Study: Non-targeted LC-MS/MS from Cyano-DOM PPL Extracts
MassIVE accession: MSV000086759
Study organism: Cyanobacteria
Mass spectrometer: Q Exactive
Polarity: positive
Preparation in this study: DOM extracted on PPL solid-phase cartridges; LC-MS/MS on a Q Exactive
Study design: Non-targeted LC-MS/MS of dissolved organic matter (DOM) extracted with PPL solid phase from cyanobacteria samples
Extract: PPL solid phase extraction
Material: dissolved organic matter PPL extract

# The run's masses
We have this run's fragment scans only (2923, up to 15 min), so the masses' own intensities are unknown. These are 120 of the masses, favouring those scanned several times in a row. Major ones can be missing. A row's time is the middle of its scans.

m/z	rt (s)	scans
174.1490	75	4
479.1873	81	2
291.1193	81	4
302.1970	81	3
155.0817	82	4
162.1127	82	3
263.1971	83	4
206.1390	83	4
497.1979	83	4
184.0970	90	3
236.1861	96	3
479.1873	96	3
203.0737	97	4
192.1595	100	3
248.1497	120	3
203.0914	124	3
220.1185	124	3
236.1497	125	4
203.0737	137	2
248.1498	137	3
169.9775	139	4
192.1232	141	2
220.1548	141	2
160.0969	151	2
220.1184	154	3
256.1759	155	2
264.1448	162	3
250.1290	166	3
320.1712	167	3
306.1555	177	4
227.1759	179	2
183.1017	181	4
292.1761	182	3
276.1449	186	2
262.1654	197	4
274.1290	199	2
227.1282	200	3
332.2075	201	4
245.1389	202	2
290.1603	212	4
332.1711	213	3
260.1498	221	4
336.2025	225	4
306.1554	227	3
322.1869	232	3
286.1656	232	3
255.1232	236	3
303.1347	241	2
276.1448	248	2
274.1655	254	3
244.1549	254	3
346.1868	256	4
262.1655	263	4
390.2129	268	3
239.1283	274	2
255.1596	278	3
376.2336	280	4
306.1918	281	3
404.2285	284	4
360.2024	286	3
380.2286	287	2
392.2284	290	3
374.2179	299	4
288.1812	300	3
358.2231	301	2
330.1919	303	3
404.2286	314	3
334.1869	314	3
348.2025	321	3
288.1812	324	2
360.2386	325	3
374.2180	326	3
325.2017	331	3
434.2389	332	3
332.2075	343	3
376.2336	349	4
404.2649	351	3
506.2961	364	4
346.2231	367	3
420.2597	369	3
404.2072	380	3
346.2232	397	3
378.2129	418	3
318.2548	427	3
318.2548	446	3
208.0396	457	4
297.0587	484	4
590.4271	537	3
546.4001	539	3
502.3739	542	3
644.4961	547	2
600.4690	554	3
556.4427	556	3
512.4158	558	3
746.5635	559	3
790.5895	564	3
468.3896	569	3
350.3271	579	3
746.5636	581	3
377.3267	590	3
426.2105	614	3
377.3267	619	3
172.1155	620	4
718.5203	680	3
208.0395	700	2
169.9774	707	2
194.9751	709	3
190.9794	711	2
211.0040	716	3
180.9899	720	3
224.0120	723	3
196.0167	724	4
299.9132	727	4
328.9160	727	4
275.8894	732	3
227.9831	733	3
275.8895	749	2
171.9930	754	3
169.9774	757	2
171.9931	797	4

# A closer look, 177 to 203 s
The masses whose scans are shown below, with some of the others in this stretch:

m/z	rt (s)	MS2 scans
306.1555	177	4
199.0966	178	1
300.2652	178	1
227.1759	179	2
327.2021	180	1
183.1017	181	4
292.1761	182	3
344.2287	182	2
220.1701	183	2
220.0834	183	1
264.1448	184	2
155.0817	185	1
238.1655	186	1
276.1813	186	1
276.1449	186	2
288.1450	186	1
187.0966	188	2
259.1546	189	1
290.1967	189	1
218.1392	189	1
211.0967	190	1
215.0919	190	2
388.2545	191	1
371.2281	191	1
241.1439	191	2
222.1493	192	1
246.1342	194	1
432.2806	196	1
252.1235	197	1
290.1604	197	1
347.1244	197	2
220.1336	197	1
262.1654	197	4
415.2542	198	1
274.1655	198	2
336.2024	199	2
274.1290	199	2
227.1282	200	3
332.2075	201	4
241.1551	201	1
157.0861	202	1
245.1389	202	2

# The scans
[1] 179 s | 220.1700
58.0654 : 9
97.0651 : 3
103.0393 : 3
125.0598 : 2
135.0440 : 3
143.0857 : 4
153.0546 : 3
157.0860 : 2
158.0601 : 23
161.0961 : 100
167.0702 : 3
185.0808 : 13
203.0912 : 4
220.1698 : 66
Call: Ion formula C14H22NO+; adduct and structure open. Estimated probability 1.00.
Fragment ions:
58.0654: C3H8N+
161.0961: C11H13O+
220.1698: C14H22NO+ precursor

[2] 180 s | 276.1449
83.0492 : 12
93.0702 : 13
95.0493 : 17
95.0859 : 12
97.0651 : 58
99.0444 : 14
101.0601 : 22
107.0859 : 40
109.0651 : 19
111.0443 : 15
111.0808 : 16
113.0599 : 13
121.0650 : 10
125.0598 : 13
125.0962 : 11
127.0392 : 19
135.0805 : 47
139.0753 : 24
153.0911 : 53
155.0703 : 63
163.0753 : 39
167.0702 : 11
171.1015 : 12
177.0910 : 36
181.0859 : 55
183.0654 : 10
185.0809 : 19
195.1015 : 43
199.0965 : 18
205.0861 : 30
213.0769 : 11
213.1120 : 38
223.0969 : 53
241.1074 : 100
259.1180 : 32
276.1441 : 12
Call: Ion formula C12H22NO6+; adduct and structure open. Estimated probability 1.00.
Fragment ions:
83.0492: C5H7O+
93.0702: C7H9+
95.0493: C6H7O+
95.0859: C7H11+
97.0651: C6H9O+
99.0444: C5H7O2+
101.0601: C5H9O2+
107.0859: C8H11+
109.0651: C7H9O+
111.0443: C6H7O2+
111.0808: C7H11O+
113.0599: C6H9O2+
121.0650: C8H9O+
125.0598: C7H9O2+
125.0962: C8H13O+
127.0392: C6H7O3+
135.0805: C9H11O+
139.0753: C8H11O2+
153.0911: C9H13O2+
155.0703: C8H11O3+
163.0753: C10H11O2+
167.0702: C9H11O3+
171.1015: C9H15O3+
177.0910: C11H13O2+
181.0859: C10H13O3+
183.0654: C9H11O4+
185.0809: C9H13O4+
195.1015: C11H15O3+
199.0965: C10H15O4+
205.0861: C12H13O3+
213.0769: C10H13O5+
213.1120: C11H17O4+
223.0969: C12H15O4+
241.1074: C12H17O5+
259.1180: C12H19O6+
276.1441: C12H22NO6+ precursor

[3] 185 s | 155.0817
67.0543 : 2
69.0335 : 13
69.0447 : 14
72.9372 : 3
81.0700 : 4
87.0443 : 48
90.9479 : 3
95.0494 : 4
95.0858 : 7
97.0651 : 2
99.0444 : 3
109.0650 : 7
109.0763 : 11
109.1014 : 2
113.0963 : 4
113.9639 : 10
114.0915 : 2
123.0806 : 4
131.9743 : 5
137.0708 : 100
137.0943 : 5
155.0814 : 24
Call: Likely formula C7H10N2O2 ([M+H]+, ion C7H11N2O2+). Estimated probability 0.99.
Fragment ions:
69.0335: C4H5O+
69.0447: C3H5N2+
81.0700: C6H9+
87.0443: C4H7O2+
95.0494: C6H7O+
109.0763: C6H9N2+
137.0708: C7H9N2O+
155.0814: C7H11N2O2+ precursor
Structure candidates for C7H10N2O2 [M+H]+, most likely first:
4-pyrazol-1-ylbutanoic acid, O=C(O)CCCn1cccn1 (45%)
something else (55%)

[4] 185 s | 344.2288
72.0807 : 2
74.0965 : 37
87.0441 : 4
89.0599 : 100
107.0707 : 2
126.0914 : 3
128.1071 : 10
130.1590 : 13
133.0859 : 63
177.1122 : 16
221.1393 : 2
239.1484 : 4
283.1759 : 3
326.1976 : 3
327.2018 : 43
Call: Ion formula C14H34NO8+; adduct and structure open. Estimated probability 1.00.
Fragment ions:
87.0441: C4H7O2+
89.0599: C4H9O2+
133.0859: C6H13O3+
177.1122: C8H17O4+
327.2018: C14H31O8+

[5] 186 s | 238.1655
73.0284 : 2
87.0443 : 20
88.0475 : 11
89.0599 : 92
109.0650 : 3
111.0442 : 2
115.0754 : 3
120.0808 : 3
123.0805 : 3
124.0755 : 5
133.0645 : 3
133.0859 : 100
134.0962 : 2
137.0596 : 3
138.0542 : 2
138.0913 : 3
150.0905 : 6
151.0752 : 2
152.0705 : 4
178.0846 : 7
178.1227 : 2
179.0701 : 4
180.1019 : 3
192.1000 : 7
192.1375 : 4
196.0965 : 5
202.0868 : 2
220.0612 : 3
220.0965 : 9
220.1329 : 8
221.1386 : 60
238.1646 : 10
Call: Ion formula C10H24NO5+; adduct and structure open. Estimated probability 1.00.
Fragment ions:
87.0443: C4H7O2+
89.0599: C4H9O2+
133.0859: C6H13O3+
150.0905: C9H12NO+
221.1386: C10H21O5+
238.1646: C10H24NO5+ precursor

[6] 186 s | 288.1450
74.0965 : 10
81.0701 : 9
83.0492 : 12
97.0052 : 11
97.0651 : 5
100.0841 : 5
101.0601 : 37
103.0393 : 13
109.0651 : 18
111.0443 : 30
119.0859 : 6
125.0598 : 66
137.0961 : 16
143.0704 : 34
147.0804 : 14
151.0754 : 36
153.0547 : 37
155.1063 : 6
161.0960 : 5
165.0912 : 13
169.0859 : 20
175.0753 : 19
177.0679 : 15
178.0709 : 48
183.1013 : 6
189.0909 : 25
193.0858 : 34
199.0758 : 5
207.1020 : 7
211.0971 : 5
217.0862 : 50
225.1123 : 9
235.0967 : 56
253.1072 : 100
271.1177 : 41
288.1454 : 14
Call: Ion formula C13H22NO6+; adduct and structure open. Estimated probability 1.00.
Fragment ions:
81.0701: C6H9+
83.0492: C5H7O+
97.0651: C6H9O+
101.0601: C5H9O2+
103.0393: C4H7O3+
109.0651: C7H9O+
111.0443: C6H7O2+
119.0859: C9H11+
125.0598: C7H9O2+
137.0961: C9H13O+
143.0704: C7H11O3+
147.0804: C10H11O+
151.0754: C9H11O2+
153.0547: C8H9O3+
155.1063: C9H15O2+
161.0960: C11H13O+
165.0912: C10H13O2+
169.0859: C9H13O3+
175.0753: C11H11O2+
178.0709: C6H12NO5+
183.1013: C10H15O3+
189.0909: C12H13O2+
193.0858: C11H13O3+
199.0758: C13H11O2+
207.1020: C12H15O3+
211.0971: C11H15O4+
217.0862: C13H13O3+
225.1123: C12H17O4+
235.0967: C13H15O4+
253.1072: C13H17O5+
271.1177: C13H19O6+
288.1454: C13H22NO6+ precursor

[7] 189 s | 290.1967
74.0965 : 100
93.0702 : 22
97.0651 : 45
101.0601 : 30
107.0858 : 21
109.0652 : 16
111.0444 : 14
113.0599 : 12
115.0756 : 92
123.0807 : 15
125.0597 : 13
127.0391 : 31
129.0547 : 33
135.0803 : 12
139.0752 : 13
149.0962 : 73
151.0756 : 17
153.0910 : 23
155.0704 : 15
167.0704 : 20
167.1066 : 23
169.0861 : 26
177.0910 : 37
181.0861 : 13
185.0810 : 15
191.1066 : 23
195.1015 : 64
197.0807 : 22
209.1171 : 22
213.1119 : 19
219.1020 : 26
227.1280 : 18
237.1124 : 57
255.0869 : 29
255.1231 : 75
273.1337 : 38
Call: Ion formula C14H28NO5+; adduct and structure open. Estimated probability 0.91.
Fragment ions:
93.0702: C7H9+
97.0651: C6H9O+
101.0601: C5H9O2+
107.0858: C8H11+
109.0652: C7H9O+
111.0444: C6H7O2+
113.0599: C6H9O2+
115.0756: C6H11O2+
125.0597: C7H9O2+
127.0391: C6H7O3+
129.0547: C6H9O3+
135.0803: C9H11O+
139.0752: C8H11O2+
149.0962: C10H13O+
151.0756: C9H11O2+
153.0910: C9H13O2+
155.0704: C8H11O3+
177.0910: C11H13O2+
191.1066: C12H15O2+
195.1015: C11H15O3+
209.1171: C12H17O3+
213.1119: C11H17O4+
227.1280: C12H19O4+

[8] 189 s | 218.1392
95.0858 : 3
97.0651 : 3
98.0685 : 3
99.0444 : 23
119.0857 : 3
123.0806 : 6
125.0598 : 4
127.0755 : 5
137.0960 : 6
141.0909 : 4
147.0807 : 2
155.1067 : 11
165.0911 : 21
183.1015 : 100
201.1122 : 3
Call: Likely formula C10H16O4 ([M+NH4]+, ion C10H20NO4+). Estimated probability 0.98.
Fragment ions:
99.0444: C5H7O2+
127.0755: C7H11O2+
137.0960: C9H13O+
141.0909: C8H13O2+
155.1067: C9H15O2+
165.0911: C10H13O2+
183.1015: C10H15O3+
Structure candidates for C10H16O4 [M+NH4]+, most likely first:
6,9-dioxo-decanoic acid, CC(=O)CCC(=O)CCCCC(=O)O (18%)
something else (82%)

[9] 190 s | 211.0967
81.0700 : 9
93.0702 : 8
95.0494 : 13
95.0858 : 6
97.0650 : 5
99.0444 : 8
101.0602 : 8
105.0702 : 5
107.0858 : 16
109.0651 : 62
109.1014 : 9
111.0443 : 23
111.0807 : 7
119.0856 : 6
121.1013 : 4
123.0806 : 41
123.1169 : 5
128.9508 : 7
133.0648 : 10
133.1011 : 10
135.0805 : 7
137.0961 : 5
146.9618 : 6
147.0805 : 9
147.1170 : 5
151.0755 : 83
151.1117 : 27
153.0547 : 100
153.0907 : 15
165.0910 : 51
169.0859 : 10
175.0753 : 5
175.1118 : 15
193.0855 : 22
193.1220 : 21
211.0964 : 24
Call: Ion formula C11H15O4+; adduct and structure open. Estimated probability 1.00.
Fragment ions:
81.0700: C6H9+
93.0702: C7H9+
95.0494: C6H7O+
95.0858: C7H11+
97.0650: C6H9O+
99.0444: C5H7O2+
101.0602: C5H9O2+
105.0702: C8H9+
107.0858: C8H11+
109.0651: C7H9O+
109.1014: C8H13+
111.0443: C6H7O2+
111.0807: C7H11O+
119.0856: C9H11+
121.1013: C9H13+
123.1169: C9H15+
133.0648: C9H9O+
133.1011: C10H13+
135.0805: C9H11O+
137.0961: C9H13O+
147.0805: C10H11O+
151.0755: C9H11O2+
153.0547: C8H9O3+
153.0907: C9H13O2+
165.0910: C10H13O2+
169.0859: C9H13O3+
175.0753: C11H11O2+
193.0855: C11H13O3+
211.0964: C11H15O4+ precursor

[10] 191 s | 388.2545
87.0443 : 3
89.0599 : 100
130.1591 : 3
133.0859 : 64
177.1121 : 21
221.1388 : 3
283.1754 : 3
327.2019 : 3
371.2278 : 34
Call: Best structure, with high confidence: Octaethylene glycol, OCCOCCOCCOCCOCCOCCOCCOCCO (C16H34O9, [M+NH4]+). Estimated probability 0.92.
Fragment ions:
89.0599: C4H9O2+ (piece *CCOCCO)
133.0859: C6H13O3+ (piece *CCOCCOCCO)
177.1121: C8H17O4+ (piece *CCOCCOCCOCCO)
371.2278: C16H35O9+
Structure candidates for C16H34O9 [M+NH4]+, most likely first:
Octaethylene glycol, OCCOCCOCCOCCOCCOCCOCCOCCO (92%)
something else (8%)

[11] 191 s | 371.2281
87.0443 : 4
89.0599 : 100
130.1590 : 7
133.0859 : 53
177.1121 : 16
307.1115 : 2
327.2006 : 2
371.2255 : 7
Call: Comes out with scan 10, and together they fit one molecule, C16H34O9, as [M+NH4]+ there and [M+H]+ here. Best structure, with high confidence: Octaethylene glycol, OCCOCCOCCOCCOCCOCCOCCOCCO (C16H34O9, [M+H]+). Estimated probability 0.92. Likely class: Organooxygen compounds.
Fragment ions:
89.0599: C4H9O2+ (piece *CCOCCO)
133.0859: C6H13O3+ (piece *CCOCCOCCO)
177.1121: C8H17O4+ (piece *CCOCCOCCOCCO)
371.2255: C16H35O9+ precursor
Structure candidates for C16H34O9 [M+H]+, most likely first:
Octaethylene glycol, OCCOCCOCCOCCOCCOCCOCCOCCO (92%)
something else (8%)

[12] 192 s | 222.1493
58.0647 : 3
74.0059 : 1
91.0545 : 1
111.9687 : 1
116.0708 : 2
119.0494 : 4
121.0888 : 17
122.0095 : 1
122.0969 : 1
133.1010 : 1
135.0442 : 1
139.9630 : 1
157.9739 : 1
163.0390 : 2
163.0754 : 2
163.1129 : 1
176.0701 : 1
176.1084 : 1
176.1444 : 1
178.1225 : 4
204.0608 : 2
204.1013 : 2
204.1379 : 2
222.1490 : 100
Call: Ion formula C13H20NO2+; adduct and structure open. Estimated probability 0.99.
Fragment ions:
58.0647: C3H8N+
91.0545: C7H7+
116.0708: C5H10NO2+
119.0494: C8H7O+
121.0888: C8H11N+•
122.0969: C8H12N+
135.0442: C8H7O2+
163.0754: C10H11O2+
178.1225: C11H16NO+
204.1379: C13H18NO+
222.1490: C13H20NO2+ precursor

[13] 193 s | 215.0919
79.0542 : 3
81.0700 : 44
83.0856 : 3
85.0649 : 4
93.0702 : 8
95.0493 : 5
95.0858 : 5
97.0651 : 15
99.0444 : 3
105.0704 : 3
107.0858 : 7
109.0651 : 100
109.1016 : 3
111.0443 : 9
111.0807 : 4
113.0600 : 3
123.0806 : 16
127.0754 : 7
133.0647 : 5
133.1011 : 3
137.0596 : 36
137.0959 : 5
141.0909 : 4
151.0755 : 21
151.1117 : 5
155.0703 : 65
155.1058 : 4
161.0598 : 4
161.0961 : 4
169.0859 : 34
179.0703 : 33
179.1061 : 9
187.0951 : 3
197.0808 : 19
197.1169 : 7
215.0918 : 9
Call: Likely formula C10H14O5 ([M+H]+, ion C10H15O5+). Estimated probability 0.87.
Fragment ions:
81.0700: C6H9+
93.0702: C7H9+
95.0493: C6H7O+
95.0858: C7H11+
97.0651: C6H9O+
107.0858: C8H11+
109.0651: C7H9O+
111.0443: C6H7O2+
127.0754: C7H11O2+
133.0647: C9H9O+
137.0596: C8H9O2+
137.0959: C9H13O+
141.0909: C8H13O2+
151.0755: C9H11O2+
155.0703: C8H11O3+
161.0598: C10H9O2+
169.0859: C9H13O3+
179.0703: C10H11O3+
197.0808: C10H13O4+
215.0918: C10H15O5+ precursor

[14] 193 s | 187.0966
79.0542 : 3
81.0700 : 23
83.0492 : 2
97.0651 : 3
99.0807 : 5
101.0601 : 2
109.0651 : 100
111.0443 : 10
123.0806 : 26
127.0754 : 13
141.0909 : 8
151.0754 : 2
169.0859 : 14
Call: Ion formula C9H15O4+; adduct and structure open. Estimated probability 1.00.
Fragment ions:
81.0700: C6H9+
99.0807: C6H11O+
109.0651: C7H9O+
111.0443: C6H7O2+
127.0754: C7H11O2+
141.0909: C8H13O2+
169.0859: C9H13O3+

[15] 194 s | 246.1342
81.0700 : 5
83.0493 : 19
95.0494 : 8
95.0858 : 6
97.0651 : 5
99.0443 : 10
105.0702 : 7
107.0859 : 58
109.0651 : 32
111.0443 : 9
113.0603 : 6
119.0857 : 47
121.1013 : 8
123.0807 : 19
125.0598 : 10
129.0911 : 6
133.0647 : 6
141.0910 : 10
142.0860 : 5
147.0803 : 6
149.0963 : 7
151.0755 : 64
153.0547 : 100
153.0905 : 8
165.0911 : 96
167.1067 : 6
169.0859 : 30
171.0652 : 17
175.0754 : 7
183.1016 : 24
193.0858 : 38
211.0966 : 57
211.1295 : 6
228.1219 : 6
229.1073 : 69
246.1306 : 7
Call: Likely formula C11H16O5 ([M+NH4]+, ion C11H20NO5+). Estimated probability 0.99.
Fragment ions:
81.0700: C6H9+
83.0493: C5H7O+
95.0494: C6H7O+
95.0858: C7H11+
97.0651: C6H9O+
99.0443: C5H7O2+
105.0702: C8H9+
107.0859: C8H11+
109.0651: C7H9O+
111.0443: C6H7O2+
113.0603: C6H9O2+
119.0857: C9H11+
121.1013: C9H13+
125.0598: C7H9O2+
129.0911: C7H13O2+
133.0647: C9H9O+
141.0910: C8H13O2+
147.0803: C10H11O+
149.0963: C10H13O+
151.0755: C9H11O2+
153.0547: C8H9O3+
153.0905: C9H13O2+
165.0911: C10H13O2+
167.1067: C10H15O2+
169.0859: C9H13O3+
171.0652: C8H11O4+
175.0754: C11H11O2+
183.1016: C10H15O3+
193.0858: C11H13O3+
211.0966: C11H15O4+
228.1219: C11H18NO4+
229.1073: C11H17O5+

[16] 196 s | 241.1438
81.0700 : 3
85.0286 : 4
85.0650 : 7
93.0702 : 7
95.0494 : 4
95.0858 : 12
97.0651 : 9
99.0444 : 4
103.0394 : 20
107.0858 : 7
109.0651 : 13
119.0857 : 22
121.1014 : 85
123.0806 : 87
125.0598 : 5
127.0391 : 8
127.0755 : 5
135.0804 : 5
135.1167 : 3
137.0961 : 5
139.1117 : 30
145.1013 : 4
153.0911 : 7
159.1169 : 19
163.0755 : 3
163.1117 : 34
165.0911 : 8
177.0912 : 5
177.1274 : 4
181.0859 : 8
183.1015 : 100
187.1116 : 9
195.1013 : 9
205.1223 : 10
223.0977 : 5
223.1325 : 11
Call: Likely formula C13H20O4 ([M+H]+, ion C13H21O4+). Estimated probability 0.95.
Fragment ions:
85.0650: C5H9O+
93.0702: C7H9+
95.0858: C7H11+
97.0651: C6H9O+
99.0444: C5H7O2+
103.0394: C4H7O3+
107.0858: C8H11+
109.0651: C7H9O+
119.0857: C9H11+
121.1014: C9H13+
125.0598: C7H9O2+
127.0391: C6H7O3+
127.0755: C7H11O2+
135.0804: C9H11O+
137.0961: C9H13O+
139.1117: C9H15O+
145.1013: C11H13+
153.0911: C9H13O2+
159.1169: C12H15+
163.1117: C11H15O+
165.0911: C10H13O2+
177.0912: C11H13O2+
181.0859: C10H13O3+
183.1015: C10H15O3+
187.1116: C13H15O+
195.1013: C11H15O3+
205.1223: C13H17O2+
223.1325: C13H19O3+

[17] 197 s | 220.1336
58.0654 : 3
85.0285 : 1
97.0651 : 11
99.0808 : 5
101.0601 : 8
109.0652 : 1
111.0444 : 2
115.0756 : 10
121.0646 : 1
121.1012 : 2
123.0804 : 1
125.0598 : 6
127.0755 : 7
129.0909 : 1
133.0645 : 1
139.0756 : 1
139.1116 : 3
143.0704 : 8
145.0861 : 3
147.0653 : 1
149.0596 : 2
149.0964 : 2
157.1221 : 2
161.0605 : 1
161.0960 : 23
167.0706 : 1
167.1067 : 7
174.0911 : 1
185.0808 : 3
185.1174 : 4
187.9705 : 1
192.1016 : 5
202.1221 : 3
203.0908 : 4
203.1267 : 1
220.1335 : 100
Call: Ion formula C13H18NO2+; adduct and structure open. Estimated probability 0.99.
Fragment ions:
58.0654: C3H8N+
97.0651: C6H9O+
99.0808: C6H11O+
101.0601: C5H9O2+
109.0652: C7H9O+
111.0444: C6H7O2+
115.0756: C6H11O2+
121.0646: C8H9O+
121.1012: C9H13+
125.0598: C7H9O2+
127.0755: C7H11O2+
139.0756: C8H11O2+
139.1116: C9H15O+
149.0596: C9H9O2+
149.0964: C10H13O+
161.0605: C10H9O2+
161.0960: C11H13O+
167.1067: C10H15O2+
174.0911: C11H12NO+
192.1016: C11H14NO2+
202.1221: C13H16NO+
220.1335: C13H18NO2+ precursor

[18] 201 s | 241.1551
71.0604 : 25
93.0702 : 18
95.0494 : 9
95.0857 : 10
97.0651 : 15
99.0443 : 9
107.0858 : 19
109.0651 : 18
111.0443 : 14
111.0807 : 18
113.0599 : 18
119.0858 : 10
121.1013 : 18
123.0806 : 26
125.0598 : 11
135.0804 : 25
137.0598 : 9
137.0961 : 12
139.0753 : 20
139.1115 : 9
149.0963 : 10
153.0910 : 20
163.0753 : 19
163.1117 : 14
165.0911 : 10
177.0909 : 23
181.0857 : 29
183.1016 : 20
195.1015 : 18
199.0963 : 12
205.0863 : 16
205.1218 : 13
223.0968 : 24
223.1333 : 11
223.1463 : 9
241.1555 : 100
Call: Ion formula probably C12H21N2O3+. Estimated probability 0.81.
Fragment ions:
71.0604: C3H7N2+
93.0702: C7H9+
95.0494: C6H7O+
95.0857: C7H11+
97.0651: C6H9O+
99.0443: C5H7O2+
107.0858: C8H11+
109.0651: C7H9O+
111.0443: C6H7O2+
111.0807: C7H11O+
113.0599: C6H9O2+
119.0858: C9H11+
121.1013: C9H13+
125.0598: C7H9O2+
135.0804: C9H11O+
137.0598: C8H9O2+
137.0961: C9H13O+
139.0753: C8H11O2+
139.1115: C9H15O+
149.0963: C10H13O+
153.0910: C9H13O2+
163.0753: C10H11O2+
163.1117: C11H15O+
165.0911: C10H13O2+
177.0909: C11H13O2+
181.0857: C10H13O3+
183.1016: C10H15O3+
195.1015: C11H15O3+
241.1555: C12H21N2O3+ precursor

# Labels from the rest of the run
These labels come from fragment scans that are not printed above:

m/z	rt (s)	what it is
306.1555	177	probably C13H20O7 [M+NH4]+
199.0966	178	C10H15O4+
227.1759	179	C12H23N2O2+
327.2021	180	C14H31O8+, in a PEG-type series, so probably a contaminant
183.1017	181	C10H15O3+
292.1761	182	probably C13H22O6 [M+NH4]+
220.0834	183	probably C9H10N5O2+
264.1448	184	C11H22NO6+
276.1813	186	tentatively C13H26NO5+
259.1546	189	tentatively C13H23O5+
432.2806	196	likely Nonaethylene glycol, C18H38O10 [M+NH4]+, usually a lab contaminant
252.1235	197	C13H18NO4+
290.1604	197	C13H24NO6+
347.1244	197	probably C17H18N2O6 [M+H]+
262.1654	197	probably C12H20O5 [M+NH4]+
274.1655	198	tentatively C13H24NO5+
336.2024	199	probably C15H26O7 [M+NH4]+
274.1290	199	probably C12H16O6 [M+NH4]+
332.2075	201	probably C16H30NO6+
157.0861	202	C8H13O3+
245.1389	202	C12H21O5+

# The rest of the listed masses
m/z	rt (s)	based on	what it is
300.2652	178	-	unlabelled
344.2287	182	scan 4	C14H34NO8+, in a PEG-type series, so probably a contaminant
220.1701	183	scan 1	C14H22NO+
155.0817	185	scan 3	probably C7H10N2O2 [M+H]+
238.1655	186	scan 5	C10H24NO5+
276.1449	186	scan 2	C12H22NO6+
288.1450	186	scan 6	C13H22NO6+
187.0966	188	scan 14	C9H15O4+
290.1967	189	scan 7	C14H28NO5+
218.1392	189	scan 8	probably C10H16O4 [M+NH4]+
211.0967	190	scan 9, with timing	probably [M+H-H2O]+ of the molecule that gives 246.1342 (C11H16O5)
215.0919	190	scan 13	probably C10H14O5 [M+H]+
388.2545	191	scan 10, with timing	probably [M+NH4]+ of the molecule that gives 371.2281 (Octaethylene glycol), usually a lab contaminant
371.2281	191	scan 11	Octaethylene glycol, C16H34O9 [M+H]+, usually a lab contaminant
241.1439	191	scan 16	probably C13H20O4 [M+H]+
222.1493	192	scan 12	C13H20NO2+
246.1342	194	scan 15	probably C11H16O5 [M+NH4]+
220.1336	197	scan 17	C13H18NO2+
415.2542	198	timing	probably [M+H]+ of the molecule that gives 432.2806 (likely Nonaethylene glycol), usually a lab contaminant
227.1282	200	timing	probably [M+H-H2O]+ of the molecule that gives 262.1654 (C12H20O5)
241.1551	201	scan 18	tentatively C12H21N2O3+

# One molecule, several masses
- At 191 s, 2 masses probably come from one molecule, Octaethylene glycol (C16H34O9), usually a lab contaminant: 371.2281 [M+H]+ and 388.2545 [M+NH4]+.
- At 194 s, 2 masses probably come from one molecule, C11H16O5: 246.1342 [M+NH4]+ and 211.0967 [M+H-H2O]+.
- At 196 s, 2 masses probably come from one molecule, likely Nonaethylene glycol (C18H38O10), usually a lab contaminant: 432.2806 [M+NH4]+ and 415.2542 [M+H]+.
- At 197 s, 2 masses probably come from one molecule, C12H20O5: 262.1654 [M+NH4]+ and 227.1282 [M+H-H2O]+.